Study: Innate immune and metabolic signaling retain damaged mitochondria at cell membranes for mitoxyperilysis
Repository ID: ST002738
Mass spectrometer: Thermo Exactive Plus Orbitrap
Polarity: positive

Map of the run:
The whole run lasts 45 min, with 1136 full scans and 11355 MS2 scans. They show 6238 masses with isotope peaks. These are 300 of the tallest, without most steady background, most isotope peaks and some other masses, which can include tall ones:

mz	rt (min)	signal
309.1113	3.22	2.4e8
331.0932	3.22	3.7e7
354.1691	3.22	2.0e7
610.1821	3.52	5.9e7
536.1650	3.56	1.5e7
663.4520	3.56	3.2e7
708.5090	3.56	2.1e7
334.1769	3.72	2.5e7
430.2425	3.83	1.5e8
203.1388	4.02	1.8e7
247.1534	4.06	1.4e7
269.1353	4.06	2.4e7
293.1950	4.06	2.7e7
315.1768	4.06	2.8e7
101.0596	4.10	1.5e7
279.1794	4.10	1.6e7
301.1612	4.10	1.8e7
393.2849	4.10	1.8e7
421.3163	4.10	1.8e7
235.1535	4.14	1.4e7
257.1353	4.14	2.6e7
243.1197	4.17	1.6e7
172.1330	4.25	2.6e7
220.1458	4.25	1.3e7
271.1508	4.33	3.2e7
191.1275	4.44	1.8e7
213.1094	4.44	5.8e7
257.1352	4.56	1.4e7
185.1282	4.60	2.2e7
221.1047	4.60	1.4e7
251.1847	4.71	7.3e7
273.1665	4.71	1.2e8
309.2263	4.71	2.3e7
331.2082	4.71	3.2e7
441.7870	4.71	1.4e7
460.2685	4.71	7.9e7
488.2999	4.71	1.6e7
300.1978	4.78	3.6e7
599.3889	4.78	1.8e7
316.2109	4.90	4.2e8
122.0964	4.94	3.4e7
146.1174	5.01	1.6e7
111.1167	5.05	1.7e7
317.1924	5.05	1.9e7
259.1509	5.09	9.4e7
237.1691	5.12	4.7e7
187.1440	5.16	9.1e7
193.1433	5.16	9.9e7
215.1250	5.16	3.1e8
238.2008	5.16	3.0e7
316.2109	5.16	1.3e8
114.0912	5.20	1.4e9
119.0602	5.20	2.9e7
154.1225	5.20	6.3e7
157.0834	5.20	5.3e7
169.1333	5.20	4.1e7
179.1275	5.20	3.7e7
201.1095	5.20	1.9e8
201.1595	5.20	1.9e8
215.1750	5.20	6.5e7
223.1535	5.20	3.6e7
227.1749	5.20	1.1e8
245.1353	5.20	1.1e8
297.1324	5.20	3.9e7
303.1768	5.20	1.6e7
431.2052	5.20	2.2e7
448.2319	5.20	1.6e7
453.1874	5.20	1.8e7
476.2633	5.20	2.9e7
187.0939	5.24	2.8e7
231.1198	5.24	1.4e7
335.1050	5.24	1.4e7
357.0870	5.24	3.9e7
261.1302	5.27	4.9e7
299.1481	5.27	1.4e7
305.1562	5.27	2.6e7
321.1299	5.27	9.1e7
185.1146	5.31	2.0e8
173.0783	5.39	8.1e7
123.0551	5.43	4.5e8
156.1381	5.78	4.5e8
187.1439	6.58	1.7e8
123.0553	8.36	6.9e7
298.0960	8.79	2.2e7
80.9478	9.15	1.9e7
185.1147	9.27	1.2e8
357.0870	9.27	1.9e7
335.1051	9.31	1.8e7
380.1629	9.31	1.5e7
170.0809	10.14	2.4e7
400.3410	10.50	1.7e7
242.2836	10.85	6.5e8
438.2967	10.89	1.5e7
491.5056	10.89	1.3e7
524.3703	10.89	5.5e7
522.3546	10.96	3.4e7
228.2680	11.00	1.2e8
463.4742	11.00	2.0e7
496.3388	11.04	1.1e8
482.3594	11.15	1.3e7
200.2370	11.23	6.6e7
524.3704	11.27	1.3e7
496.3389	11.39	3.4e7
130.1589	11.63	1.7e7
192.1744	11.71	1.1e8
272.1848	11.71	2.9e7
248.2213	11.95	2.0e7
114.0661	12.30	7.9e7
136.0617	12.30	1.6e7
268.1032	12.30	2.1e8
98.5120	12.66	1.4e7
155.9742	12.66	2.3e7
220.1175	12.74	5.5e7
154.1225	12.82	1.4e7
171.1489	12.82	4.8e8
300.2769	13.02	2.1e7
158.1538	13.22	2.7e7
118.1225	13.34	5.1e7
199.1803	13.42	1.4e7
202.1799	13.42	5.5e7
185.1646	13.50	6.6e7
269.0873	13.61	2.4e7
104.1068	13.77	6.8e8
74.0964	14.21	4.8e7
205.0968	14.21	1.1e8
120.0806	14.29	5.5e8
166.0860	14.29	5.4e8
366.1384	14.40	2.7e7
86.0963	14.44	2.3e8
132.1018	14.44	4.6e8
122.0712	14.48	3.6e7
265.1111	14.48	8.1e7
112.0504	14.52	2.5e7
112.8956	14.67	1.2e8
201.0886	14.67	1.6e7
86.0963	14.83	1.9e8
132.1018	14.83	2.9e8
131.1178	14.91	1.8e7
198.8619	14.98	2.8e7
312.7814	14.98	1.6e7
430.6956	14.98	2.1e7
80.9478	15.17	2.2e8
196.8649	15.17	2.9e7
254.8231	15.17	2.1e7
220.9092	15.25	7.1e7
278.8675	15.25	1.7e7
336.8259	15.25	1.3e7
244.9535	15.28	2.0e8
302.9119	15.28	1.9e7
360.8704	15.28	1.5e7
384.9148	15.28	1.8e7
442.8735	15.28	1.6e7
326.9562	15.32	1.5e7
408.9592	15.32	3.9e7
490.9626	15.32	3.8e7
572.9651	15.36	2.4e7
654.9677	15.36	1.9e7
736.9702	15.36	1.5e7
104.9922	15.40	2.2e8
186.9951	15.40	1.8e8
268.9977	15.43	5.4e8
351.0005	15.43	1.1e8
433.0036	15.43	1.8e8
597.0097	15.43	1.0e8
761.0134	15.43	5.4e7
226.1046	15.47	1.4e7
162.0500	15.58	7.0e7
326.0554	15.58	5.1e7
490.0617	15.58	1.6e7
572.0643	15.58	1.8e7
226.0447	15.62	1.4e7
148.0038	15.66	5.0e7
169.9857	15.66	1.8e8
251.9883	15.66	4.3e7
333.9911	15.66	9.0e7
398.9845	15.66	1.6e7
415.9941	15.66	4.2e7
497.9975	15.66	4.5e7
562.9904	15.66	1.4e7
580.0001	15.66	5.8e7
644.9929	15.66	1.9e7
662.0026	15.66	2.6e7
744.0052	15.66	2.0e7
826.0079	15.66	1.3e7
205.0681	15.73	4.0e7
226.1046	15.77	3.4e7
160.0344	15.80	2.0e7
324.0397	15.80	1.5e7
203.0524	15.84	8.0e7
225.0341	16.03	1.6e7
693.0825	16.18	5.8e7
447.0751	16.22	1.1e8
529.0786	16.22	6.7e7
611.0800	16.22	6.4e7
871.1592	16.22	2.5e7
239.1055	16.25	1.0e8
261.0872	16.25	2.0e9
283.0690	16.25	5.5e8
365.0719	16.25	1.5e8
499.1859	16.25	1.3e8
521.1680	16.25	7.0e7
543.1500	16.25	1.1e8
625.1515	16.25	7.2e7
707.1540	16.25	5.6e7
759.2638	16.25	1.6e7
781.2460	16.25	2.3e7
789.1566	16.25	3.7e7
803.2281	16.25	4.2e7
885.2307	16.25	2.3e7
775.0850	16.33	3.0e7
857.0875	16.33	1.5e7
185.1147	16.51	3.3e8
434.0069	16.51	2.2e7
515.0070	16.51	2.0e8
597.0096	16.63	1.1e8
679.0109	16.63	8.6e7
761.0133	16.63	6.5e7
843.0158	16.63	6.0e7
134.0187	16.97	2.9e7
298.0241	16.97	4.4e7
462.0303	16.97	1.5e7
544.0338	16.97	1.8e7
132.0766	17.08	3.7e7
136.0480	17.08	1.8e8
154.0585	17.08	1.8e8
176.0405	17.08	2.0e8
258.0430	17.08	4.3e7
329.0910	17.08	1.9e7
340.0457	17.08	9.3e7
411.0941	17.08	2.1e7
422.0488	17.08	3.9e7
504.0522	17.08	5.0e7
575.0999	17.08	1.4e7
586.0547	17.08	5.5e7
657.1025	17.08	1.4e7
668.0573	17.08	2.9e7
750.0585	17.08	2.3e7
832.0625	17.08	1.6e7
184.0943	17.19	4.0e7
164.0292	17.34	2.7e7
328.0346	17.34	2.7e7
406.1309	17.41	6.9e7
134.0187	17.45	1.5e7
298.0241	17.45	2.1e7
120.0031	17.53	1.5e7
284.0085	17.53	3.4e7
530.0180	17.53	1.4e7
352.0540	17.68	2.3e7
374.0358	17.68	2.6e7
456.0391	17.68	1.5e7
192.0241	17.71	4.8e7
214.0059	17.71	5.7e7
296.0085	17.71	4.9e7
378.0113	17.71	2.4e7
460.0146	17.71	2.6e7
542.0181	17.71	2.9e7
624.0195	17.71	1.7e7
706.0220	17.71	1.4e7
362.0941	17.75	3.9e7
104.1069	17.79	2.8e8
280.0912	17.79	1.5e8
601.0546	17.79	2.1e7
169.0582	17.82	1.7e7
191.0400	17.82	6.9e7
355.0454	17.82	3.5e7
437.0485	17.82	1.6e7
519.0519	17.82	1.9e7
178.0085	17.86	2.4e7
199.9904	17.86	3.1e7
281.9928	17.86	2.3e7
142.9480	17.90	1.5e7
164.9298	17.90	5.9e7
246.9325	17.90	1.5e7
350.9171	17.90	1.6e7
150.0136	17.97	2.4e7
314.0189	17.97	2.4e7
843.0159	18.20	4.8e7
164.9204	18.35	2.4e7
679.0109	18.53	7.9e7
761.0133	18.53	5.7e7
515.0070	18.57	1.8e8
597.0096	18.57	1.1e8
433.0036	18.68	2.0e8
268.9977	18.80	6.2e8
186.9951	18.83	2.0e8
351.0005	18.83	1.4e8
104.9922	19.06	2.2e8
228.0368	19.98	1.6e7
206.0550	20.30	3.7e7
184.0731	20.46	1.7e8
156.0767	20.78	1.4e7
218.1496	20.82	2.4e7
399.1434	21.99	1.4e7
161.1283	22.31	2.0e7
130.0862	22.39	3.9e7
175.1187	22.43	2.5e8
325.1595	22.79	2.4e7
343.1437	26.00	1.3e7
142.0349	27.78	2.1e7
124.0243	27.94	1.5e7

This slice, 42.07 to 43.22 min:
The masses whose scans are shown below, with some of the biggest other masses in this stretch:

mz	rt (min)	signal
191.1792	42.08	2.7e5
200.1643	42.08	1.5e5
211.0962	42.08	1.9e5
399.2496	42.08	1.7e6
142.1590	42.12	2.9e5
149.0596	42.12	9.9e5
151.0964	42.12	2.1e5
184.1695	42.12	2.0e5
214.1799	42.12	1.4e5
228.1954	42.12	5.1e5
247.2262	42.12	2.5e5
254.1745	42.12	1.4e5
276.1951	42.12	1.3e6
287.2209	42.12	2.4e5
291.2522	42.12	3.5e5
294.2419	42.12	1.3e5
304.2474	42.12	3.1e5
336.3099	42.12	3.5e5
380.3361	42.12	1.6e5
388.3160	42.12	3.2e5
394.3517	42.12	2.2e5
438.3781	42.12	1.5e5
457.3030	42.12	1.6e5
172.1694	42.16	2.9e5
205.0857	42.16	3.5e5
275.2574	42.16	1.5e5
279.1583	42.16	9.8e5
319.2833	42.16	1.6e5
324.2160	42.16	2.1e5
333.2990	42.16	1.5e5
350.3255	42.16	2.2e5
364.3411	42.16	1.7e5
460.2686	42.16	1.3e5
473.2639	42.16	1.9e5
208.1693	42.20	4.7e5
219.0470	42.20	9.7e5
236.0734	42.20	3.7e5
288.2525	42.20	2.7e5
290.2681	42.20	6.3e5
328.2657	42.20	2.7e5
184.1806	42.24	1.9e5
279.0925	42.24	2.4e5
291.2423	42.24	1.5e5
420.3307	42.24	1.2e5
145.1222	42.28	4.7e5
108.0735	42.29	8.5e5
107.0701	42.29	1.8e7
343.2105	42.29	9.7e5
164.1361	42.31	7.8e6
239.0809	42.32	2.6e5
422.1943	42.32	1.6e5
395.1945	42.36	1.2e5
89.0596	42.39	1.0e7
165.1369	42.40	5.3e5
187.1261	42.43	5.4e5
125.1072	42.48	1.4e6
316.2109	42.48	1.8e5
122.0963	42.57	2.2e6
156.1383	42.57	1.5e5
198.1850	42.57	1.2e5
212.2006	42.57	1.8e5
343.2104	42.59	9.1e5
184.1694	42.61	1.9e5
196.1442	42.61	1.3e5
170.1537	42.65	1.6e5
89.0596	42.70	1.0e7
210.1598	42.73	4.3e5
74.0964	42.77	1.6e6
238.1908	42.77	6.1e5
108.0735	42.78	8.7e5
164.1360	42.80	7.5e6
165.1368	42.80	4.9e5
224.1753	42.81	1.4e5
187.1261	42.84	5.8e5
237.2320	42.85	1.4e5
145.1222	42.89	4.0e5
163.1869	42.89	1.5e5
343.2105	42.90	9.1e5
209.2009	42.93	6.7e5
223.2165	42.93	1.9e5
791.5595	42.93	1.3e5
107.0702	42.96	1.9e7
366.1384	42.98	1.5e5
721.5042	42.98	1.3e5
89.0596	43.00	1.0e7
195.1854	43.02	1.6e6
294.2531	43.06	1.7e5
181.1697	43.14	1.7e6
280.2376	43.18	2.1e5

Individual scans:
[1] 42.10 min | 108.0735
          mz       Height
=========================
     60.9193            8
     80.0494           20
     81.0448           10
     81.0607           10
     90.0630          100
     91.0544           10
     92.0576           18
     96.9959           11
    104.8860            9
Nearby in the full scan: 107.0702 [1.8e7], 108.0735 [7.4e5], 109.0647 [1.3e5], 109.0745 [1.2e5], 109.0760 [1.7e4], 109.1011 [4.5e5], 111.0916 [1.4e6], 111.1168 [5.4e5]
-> Ion formula probably C4H11O3+. The selected precursor is its M+1 isotope peak.

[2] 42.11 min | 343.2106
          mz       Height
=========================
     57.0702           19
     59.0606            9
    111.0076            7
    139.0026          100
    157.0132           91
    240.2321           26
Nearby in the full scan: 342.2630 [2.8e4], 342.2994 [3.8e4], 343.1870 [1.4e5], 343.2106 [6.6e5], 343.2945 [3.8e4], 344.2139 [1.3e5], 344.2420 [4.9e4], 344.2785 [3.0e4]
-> Tentatively tributyl (Z)-prop-1-ene-1,2,3-tricarboxylate, CCCCOC(=O)C=C(CC(=O)OCCCC)C(=O)OCCCC or a related isomer (C18H30O6, [M+H]+). (p = 0.53).
Peak formulas, by exact mass: 57.0702: C4H9+; 111.0076: C5H3O3+; 157.0132: C6H5O5+

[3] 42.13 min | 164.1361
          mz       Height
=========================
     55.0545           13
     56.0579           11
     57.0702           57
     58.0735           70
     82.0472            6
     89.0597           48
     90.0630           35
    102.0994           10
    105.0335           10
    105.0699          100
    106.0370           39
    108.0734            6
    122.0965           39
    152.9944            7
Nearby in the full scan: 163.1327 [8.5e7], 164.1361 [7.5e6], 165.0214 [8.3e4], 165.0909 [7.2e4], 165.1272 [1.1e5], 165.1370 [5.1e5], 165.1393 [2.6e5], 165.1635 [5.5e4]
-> No annotation.

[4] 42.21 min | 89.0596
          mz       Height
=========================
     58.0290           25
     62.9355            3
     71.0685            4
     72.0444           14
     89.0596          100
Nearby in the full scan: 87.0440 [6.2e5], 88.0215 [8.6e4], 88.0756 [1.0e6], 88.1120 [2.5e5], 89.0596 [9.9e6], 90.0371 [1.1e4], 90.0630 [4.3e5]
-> Ion formula probably C4H9O2+. Another ion of the same compound would help confirm this.

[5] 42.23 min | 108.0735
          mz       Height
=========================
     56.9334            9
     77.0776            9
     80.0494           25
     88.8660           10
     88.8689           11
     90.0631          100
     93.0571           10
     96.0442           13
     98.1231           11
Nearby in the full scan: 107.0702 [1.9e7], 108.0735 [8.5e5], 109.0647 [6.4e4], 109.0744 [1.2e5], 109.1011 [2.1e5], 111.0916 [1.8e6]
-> Ion formula probably C4H11O3+. The selected precursor is its M+1 isotope peak.

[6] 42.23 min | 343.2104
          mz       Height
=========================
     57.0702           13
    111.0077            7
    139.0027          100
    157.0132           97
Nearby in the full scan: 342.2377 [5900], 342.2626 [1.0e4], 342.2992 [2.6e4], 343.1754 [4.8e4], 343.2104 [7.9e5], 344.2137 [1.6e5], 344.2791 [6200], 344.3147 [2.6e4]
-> Tentatively tributyl (Z)-prop-1-ene-1,2,3-tricarboxylate, CCCCOC(=O)C=C(CC(=O)OCCCC)C(=O)OCCCC or a related isomer (C18H30O6, [M+H]+). (p = 0.53).
Peak formulas, by exact mass: 57.0702: C4H9+; 111.0077: C5H3O3+; 157.0132: C6H5O5+

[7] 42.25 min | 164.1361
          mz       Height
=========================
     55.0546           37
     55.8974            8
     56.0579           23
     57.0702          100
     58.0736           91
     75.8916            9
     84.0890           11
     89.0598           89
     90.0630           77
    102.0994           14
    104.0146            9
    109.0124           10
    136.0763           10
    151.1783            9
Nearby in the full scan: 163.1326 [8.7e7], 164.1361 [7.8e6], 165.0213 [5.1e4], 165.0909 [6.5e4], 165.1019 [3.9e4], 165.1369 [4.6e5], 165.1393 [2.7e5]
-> No confident match or formula.

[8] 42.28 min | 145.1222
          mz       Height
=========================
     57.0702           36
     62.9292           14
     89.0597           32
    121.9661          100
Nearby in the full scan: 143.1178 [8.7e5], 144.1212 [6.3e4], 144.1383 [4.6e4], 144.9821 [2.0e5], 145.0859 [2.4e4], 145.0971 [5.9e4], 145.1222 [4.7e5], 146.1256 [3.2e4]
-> Ion C8H17O2+, likely [M+H]+ of C8H16O2; structure open. Some main peaks are unassigned, so the spectrum may be mixed.

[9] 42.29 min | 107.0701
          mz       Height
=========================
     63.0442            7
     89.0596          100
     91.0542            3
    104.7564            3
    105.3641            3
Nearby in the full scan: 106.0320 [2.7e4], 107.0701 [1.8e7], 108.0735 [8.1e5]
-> [M+H]+ of C4H10O3, probably Diethylene glycol, OCCOCCO. (p = 0.71). Class: Organooxygen compounds.
Peak formulas, by exact mass: 63.0442: C2H7O2+ loss of C2H4O; 89.0596: C4H9O2+ loss of H2O
Possible structures for C4H10O3 [M+H]+ (probability): Diethylene glycol, OCCOCCO: 0.71; other: 0.29

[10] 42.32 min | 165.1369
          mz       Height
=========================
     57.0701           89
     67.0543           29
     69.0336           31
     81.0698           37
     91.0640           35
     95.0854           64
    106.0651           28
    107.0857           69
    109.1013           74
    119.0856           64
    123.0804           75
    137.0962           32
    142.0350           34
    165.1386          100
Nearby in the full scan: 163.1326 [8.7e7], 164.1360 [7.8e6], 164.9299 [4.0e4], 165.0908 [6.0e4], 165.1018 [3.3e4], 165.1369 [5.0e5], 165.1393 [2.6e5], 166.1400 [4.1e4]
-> By mass alone: 119.0856 C9H11+, 109.1013 C8H13+, 107.0857 C8H11+, 106.0651 C7H8N+, 95.0854 C7H11+, 81.0698 C6H9+, 67.0543 C5H7+, 57.0701 C4H9+. The spectrum may be mixed.

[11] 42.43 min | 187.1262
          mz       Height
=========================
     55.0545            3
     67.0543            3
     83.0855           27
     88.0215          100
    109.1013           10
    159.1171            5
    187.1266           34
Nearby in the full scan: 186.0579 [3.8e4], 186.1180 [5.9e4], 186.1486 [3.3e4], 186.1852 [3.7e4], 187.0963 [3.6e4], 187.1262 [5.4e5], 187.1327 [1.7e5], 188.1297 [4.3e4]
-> [M+H]+ of C9H18N2S, probably 3-cyclohexyl-1,1-dimethylthiourea, CN(C)C(=S)NC1CCCCC1. (p = 0.74).
Peak formulas, by exact mass: 83.0855: C6H11+ (*C1CCCCC1); 88.0215: C3H6NS+ loss of C6H13N; 109.1013: C8H13+ loss of CH6N2S; 187.1266: C9H19N2S+ (precursor)
Possible structures for C9H18N2S [M+H]+ (probability): 3-cyclohexyl-1,1-dimethylthiourea, CN(C)C(=S)NC1CCCCC1: 0.74; other: 0.26

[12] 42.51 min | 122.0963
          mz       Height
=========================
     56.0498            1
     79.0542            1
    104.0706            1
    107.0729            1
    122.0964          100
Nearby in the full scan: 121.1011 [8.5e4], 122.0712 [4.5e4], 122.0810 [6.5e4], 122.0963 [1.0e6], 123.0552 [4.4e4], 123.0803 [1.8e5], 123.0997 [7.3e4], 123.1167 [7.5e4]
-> Ion C8H12N+, likely [M+H]+ of C8H11N; structure open. (p = 0.71).
Peak formulas, by exact mass: 56.0498: C3H6N+ loss of C5H6; 79.0542: C6H7+ loss of C2H5N; 107.0729: C7H9N+•; 122.0964: C8H12N+ (precursor)
Possible structures for C8H11N [M+H]+ (probability): 3,5-Xylidine, Cc1cc(C)cc(N)c1: 0.33; 2,4,6-Trimethylpyridine, Cc1cc(C)nc(C)c1: 0.10; 2,5-Xylidine, Cc1ccc(C)c(N)c1: 0.06; other: 0.51

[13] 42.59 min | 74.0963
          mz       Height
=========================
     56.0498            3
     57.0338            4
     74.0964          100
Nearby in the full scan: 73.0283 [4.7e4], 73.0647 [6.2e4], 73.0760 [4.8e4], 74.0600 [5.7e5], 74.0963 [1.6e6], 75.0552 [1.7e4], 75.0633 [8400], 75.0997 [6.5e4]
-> Ion formula probably C4H12N+.

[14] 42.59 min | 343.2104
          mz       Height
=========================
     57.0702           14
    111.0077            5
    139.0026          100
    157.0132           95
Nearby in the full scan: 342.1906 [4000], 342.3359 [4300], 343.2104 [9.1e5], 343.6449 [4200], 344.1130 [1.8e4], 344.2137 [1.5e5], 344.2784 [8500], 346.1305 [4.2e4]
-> Tentatively tributyl (Z)-prop-1-ene-1,2,3-tricarboxylate, CCCCOC(=O)C=C(CC(=O)OCCCC)C(=O)OCCCC or a related isomer (C18H30O6, [M+H]+). (p = 0.53).
Peak formulas, by exact mass: 57.0702: C4H9+; 111.0077: C5H3O3+; 157.0132: C6H5O5+

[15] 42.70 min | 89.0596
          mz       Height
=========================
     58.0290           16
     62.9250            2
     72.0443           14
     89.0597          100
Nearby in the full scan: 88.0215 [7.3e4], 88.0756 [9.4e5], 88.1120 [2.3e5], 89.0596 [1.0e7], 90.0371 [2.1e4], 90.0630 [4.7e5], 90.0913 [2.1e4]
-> Ion formula probably C4H9O2+.

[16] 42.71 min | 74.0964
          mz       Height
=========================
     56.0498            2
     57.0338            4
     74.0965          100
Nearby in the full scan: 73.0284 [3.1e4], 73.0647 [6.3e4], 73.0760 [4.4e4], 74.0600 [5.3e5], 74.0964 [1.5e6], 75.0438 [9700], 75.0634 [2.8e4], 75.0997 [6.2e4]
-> Ion formula probably C4H12N+.

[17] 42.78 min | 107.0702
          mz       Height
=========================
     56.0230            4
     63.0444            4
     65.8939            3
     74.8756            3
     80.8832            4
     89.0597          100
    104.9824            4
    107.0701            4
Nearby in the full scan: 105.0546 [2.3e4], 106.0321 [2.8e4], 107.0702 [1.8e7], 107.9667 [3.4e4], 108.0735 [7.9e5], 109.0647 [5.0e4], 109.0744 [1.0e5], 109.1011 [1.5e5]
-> [M+H]+ of C4H10O3; best candidate, uncertain: Diethylene glycol, OCCOCCO. (p = 0.69). Class: Organooxygen compounds.
Peak formulas, by exact mass: 89.0597: C4H9O2+ loss of H2O; 107.0701: C4H11O3+ (precursor)
Possible structures for C4H10O3 [M+H]+ (probability): Diethylene glycol, OCCOCCO: 0.69; other: 0.31

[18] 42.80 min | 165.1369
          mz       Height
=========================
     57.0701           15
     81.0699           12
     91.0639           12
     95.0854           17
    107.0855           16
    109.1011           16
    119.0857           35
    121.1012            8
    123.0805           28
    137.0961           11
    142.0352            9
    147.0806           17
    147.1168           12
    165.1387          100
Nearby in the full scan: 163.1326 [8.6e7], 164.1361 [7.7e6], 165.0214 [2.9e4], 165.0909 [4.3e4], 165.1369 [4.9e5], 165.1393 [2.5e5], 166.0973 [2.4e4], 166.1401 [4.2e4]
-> By mass alone: 121.1012 C9H13+, 119.0857 C9H11+, 109.1011 C8H13+, 107.0855 C8H11+, 95.0854 C7H11+, 81.0699 C6H9+, 57.0701 C4H9+.

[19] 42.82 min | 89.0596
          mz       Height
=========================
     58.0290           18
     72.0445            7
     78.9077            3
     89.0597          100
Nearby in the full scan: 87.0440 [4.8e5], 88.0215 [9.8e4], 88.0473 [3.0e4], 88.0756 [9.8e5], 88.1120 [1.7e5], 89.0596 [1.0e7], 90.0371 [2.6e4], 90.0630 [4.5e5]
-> Ion formula probably C4H9O2+.

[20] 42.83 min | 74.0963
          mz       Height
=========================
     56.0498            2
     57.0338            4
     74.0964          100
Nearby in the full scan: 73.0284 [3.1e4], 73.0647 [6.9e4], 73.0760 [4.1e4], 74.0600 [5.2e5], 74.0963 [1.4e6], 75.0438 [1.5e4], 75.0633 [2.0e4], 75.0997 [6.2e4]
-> Ion formula probably C4H12N+.

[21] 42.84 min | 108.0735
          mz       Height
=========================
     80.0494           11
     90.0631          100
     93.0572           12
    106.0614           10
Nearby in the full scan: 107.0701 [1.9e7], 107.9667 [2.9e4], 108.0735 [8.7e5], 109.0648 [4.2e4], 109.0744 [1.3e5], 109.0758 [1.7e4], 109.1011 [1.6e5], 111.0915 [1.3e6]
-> Ion formula probably C4H11O3+. The selected precursor is its M+1 isotope peak.

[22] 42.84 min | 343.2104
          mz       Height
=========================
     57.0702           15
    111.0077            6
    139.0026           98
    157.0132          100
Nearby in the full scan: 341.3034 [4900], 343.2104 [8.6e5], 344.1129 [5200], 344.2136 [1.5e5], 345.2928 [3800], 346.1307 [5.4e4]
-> Tentatively tributyl (Z)-prop-1-ene-1,2,3-tricarboxylate, CCCCOC(=O)C=C(CC(=O)OCCCC)C(=O)OCCCC or a related isomer (C18H30O6, [M+H]+). (p = 0.53).
Peak formulas, by exact mass: 57.0702: C4H9+; 111.0077: C5H3O3+; 157.0132: C6H5O5+

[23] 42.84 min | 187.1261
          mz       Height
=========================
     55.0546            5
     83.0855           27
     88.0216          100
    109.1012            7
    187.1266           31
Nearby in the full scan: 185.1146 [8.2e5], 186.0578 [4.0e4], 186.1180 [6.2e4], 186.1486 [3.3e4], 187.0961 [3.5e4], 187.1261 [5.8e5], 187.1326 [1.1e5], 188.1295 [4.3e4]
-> [M+H]+ of C9H18N2S, probably 3-cyclohexyl-1,1-dimethylthiourea, CN(C)C(=S)NC1CCCCC1. (p = 0.74).
Peak formulas, by exact mass: 55.0546: C4H7+; 83.0855: C6H11+ (*C1CCCCC1); 88.0216: C3H6NS+ loss of C6H13N; 109.1012: C8H13+ loss of CH6N2S; 187.1266: C9H19N2S+ (precursor)
Possible structures for C9H18N2S [M+H]+ (probability): 3-cyclohexyl-1,1-dimethylthiourea, CN(C)C(=S)NC1CCCCC1: 0.74; other: 0.26

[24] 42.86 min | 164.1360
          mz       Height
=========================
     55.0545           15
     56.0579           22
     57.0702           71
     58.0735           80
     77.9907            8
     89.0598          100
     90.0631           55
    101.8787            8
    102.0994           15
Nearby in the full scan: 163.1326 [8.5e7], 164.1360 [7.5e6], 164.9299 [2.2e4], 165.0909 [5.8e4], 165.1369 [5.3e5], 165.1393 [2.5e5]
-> No annotation.

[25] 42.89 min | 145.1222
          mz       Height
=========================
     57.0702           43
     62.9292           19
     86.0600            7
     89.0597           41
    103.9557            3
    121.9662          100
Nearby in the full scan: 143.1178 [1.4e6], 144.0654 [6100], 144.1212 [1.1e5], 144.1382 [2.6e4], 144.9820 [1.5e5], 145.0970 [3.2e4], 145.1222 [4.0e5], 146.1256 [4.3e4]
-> Ion C8H17O2+, likely [M+H]+ of C8H16O2; structure open. Some main peaks are unassigned, so the spectrum may be mixed.

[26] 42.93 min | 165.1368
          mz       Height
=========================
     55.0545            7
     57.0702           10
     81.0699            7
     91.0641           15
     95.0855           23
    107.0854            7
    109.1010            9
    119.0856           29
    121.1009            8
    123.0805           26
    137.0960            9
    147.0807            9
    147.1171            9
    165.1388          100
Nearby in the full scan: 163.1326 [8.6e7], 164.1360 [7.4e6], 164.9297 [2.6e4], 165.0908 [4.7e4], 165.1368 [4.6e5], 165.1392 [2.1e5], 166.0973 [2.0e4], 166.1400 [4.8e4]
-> Ion formula probably C10H17N2+. (p = 0.75).
Peak formulas, by exact mass: 55.0545: C4H7+; 57.0702: C4H9+; 81.0699: C6H9+ loss of C4H8N2; 95.0855: C7H11+ loss of C3H6N2; 107.0854: C8H11+ loss of C2H6N2; 109.1010: C8H13+ loss of C2H4N2; 119.0856: C9H11+ loss of CH6N2; 121.1009: C9H13+ loss of CH4N2; 165.1388: C10H17N2+ (precursor)
Possible structures for C10H16N2 [M+H]+ (probability): 2,4,4-trimethyl-3-methylidene-5H-diazocine, C=C1N(C)N=CC=CCC1(C)C: 0.06; 2,4,4-trimethyl-3-methylidene-1H-diazocine, C=C1N(C)NC=CC=CC1(C)C: 0.04; 4,6,7-trimethyl-3a,4,7,7a-tetrahydro-1H-benzimidazole, CC1=CC(C)C2N=CNC2C1C: 0.03; other: 0.87

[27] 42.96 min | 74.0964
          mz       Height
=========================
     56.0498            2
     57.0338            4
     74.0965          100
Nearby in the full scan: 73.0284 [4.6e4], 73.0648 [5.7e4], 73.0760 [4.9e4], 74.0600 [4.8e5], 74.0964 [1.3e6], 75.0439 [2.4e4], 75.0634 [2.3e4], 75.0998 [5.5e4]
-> Ion formula probably C4H12N+.

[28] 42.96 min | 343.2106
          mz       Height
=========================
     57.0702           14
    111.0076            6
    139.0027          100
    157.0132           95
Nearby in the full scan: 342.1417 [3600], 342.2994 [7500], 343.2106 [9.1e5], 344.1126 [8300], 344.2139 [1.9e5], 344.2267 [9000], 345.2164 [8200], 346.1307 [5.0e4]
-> Tentatively tributyl (Z)-prop-1-ene-1,2,3-tricarboxylate, CCCCOC(=O)C=C(CC(=O)OCCCC)C(=O)OCCCC or a related isomer (C18H30O6, [M+H]+). (p = 0.53). Class: Carboxylic acids and derivatives.
Peak formulas, by exact mass: 57.0702: C4H9+; 111.0076: C5H3O3+; 157.0132: C6H5O5+

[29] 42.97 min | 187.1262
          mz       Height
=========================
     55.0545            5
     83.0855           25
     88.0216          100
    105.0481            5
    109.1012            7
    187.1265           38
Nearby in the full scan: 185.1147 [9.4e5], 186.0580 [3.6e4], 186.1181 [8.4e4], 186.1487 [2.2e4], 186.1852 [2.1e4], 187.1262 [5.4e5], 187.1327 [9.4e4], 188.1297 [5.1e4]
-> [M+H]+ of C9H18N2S, probably 3-cyclohexyl-1,1-dimethylthiourea, CN(C)C(=S)NC1CCCCC1. (p = 0.74).
Peak formulas, by exact mass: 55.0545: C4H7+; 83.0855: C6H11+ (*C1CCCCC1); 88.0216: C3H6NS+ loss of C6H13N; 105.0481: C3H9N2S+ loss of C6H10; 109.1012: C8H13+ loss of CH6N2S; 187.1265: C9H19N2S+ (precursor)
Possible structures for C9H18N2S [M+H]+ (probability): 3-cyclohexyl-1,1-dimethylthiourea, CN(C)C(=S)NC1CCCCC1: 0.74; other: 0.26

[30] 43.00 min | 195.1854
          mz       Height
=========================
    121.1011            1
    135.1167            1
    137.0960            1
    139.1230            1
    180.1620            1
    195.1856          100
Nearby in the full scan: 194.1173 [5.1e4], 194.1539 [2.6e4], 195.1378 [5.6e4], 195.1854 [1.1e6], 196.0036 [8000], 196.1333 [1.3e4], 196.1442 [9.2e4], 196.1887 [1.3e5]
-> Ion formula probably C12H23N2+. (p = 0.67).
Peak formulas, by exact mass: 121.1011: C9H13+ loss of C3H10N2; 135.1167: C10H15+ loss of C2H8N2; 139.1230: C8H15N2+ loss of C4H8; 195.1856: C12H23N2+ (precursor)

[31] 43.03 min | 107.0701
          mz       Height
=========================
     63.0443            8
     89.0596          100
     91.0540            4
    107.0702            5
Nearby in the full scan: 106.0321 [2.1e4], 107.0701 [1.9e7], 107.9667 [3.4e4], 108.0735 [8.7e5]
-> [M+H]+ of C4H10O3, probably Diethylene glycol, OCCOCCO. (p = 0.71).
Peak formulas, by exact mass: 63.0443: C2H7O2+ loss of C2H4O; 89.0596: C4H9O2+ loss of H2O; 107.0702: C4H11O3+ (precursor)
Possible structures for C4H10O3 [M+H]+ (probability): Diethylene glycol, OCCOCCO: 0.71; other: 0.29

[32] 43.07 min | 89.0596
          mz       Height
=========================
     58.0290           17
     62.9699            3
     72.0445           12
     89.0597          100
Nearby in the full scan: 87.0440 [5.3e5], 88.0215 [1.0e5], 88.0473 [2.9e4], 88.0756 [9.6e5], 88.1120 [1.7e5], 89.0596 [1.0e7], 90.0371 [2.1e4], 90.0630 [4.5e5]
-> Ion formula probably C4H9O2+.

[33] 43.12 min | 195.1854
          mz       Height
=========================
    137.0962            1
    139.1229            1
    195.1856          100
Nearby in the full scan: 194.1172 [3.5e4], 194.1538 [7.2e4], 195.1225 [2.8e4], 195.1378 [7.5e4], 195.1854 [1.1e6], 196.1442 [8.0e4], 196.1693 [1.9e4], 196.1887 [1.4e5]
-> Ion formula C12H23N2+; adduct and structure open. A better scan would help confirm this.

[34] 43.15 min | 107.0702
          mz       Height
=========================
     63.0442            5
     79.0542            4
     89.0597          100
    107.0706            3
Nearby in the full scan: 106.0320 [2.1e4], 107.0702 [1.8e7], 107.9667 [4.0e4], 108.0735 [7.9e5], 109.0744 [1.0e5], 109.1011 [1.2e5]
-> [M+H]+ of C4H10O3, probably Diethylene glycol, OCCOCCO. (p = 0.71). Class: Organooxygen compounds.
Peak formulas, by exact mass: 63.0442: C2H7O2+ loss of C2H4O; 89.0597: C4H9O2+ loss of H2O; 107.0706: C4H11O3+ (precursor)
Possible structures for C4H10O3 [M+H]+ (probability): Diethylene glycol, OCCOCCO: 0.71; other: 0.29

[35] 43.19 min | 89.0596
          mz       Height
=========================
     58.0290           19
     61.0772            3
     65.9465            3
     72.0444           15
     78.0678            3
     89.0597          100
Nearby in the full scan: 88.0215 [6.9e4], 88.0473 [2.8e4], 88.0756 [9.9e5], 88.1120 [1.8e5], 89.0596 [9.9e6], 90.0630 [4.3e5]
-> Ion formula probably C4H9O2+. Another ion of the same compound would help confirm this.

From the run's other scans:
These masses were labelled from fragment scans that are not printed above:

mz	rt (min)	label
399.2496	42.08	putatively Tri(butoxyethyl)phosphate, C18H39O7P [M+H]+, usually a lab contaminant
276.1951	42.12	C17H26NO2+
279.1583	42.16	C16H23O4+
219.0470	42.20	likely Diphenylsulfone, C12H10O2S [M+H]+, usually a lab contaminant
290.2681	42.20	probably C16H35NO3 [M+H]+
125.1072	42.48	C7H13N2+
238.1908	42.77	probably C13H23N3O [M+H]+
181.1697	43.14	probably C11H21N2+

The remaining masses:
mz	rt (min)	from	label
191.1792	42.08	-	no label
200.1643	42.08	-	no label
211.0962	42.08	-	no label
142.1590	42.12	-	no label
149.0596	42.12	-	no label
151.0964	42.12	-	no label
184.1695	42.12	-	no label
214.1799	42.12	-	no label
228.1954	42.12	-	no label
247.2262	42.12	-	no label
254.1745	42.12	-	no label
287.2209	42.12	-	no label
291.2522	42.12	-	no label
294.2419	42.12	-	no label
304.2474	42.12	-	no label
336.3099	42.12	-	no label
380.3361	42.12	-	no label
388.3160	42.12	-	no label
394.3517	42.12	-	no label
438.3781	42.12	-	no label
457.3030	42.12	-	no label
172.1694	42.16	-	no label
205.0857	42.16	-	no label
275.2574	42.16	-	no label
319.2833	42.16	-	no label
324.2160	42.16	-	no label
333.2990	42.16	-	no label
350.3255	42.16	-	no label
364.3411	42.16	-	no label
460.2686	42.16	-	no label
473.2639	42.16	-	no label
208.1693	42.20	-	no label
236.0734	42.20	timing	probably [M+NH4]+ of the molecule that gives 219.0470 (likely Diphenylsulfone), usually a lab contaminant
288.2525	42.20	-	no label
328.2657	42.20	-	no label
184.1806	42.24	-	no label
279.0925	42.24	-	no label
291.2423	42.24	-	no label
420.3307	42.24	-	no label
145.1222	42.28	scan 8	probably C8H16O2 [M+H]+ (the spectrum may be mixed)
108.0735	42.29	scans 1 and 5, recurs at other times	perhaps an isotope peak of C4H11O3+ (perhaps background, or a peak's tail)
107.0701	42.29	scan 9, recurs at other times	likely Diethylene glycol, C4H10O3 [M+H]+, usually a lab contaminant (perhaps background, or a peak's tail)
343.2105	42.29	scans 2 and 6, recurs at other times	tentatively tributyl (Z)-prop-1-ene-1,2,3-tricarboxylate or an isomer, C18H30O6 [M+H]+, usually a lab contaminant (perhaps background, or a peak's tail)
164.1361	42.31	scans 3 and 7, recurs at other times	no label (perhaps background, or a peak's tail)
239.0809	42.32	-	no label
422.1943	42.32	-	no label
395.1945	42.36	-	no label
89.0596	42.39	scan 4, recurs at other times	tentatively C4H9O2+ (perhaps background, or a peak's tail)
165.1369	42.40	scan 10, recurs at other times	no label (perhaps background, or a peak's tail)
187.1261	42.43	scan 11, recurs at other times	likely 3-cyclohexyl-1,1-dimethylthiourea, C9H18N2S [M+H]+ (perhaps background, or a peak's tail)
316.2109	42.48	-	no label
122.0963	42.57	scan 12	probably C8H11N [M+H]+
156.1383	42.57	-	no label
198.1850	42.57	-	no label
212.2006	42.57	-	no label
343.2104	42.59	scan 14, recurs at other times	tentatively tributyl (Z)-prop-1-ene-1,2,3-tricarboxylate or an isomer, C18H30O6 [M+H]+, usually a lab contaminant (perhaps background, or a peak's tail)
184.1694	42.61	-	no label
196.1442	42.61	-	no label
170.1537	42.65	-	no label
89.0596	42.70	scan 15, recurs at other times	tentatively C4H9O2+ (perhaps background, or a peak's tail)
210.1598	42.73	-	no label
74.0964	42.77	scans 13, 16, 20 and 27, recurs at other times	tentatively C4H12N+ (perhaps background, or a peak's tail)
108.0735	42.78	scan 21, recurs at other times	perhaps an isotope peak of C4H11O3+ (perhaps background, or a peak's tail)
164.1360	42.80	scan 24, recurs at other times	no label (perhaps background, or a peak's tail)
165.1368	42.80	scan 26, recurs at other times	tentatively C10H17N2+ (perhaps background, or a peak's tail)
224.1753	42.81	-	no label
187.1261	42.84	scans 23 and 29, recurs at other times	likely 3-cyclohexyl-1,1-dimethylthiourea, C9H18N2S [M+H]+ (perhaps background, or a peak's tail)
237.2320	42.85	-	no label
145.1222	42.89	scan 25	probably C8H16O2 [M+H]+ (the spectrum may be mixed)
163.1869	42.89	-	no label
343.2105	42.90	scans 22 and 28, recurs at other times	tentatively tributyl (Z)-prop-1-ene-1,2,3-tricarboxylate or an isomer, C18H30O6 [M+H]+, usually a lab contaminant (perhaps background, or a peak's tail)
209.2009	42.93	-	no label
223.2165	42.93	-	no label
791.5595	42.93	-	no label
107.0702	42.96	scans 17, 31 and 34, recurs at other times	likely Diethylene glycol, C4H10O3 [M+H]+, usually a lab contaminant (perhaps background, or a peak's tail)
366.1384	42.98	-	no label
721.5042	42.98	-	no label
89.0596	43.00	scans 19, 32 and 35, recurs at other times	tentatively C4H9O2+ (perhaps background, or a peak's tail)
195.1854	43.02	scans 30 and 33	tentatively C12H23N2+
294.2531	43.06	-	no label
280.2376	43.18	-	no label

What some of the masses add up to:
- At 42.20 min, 2 masses probably come from one molecule, likely Diphenylsulfone (C12H10O2S), usually a lab contaminant: 219.0470 [M+H]+ and 236.0734 [M+NH4]+.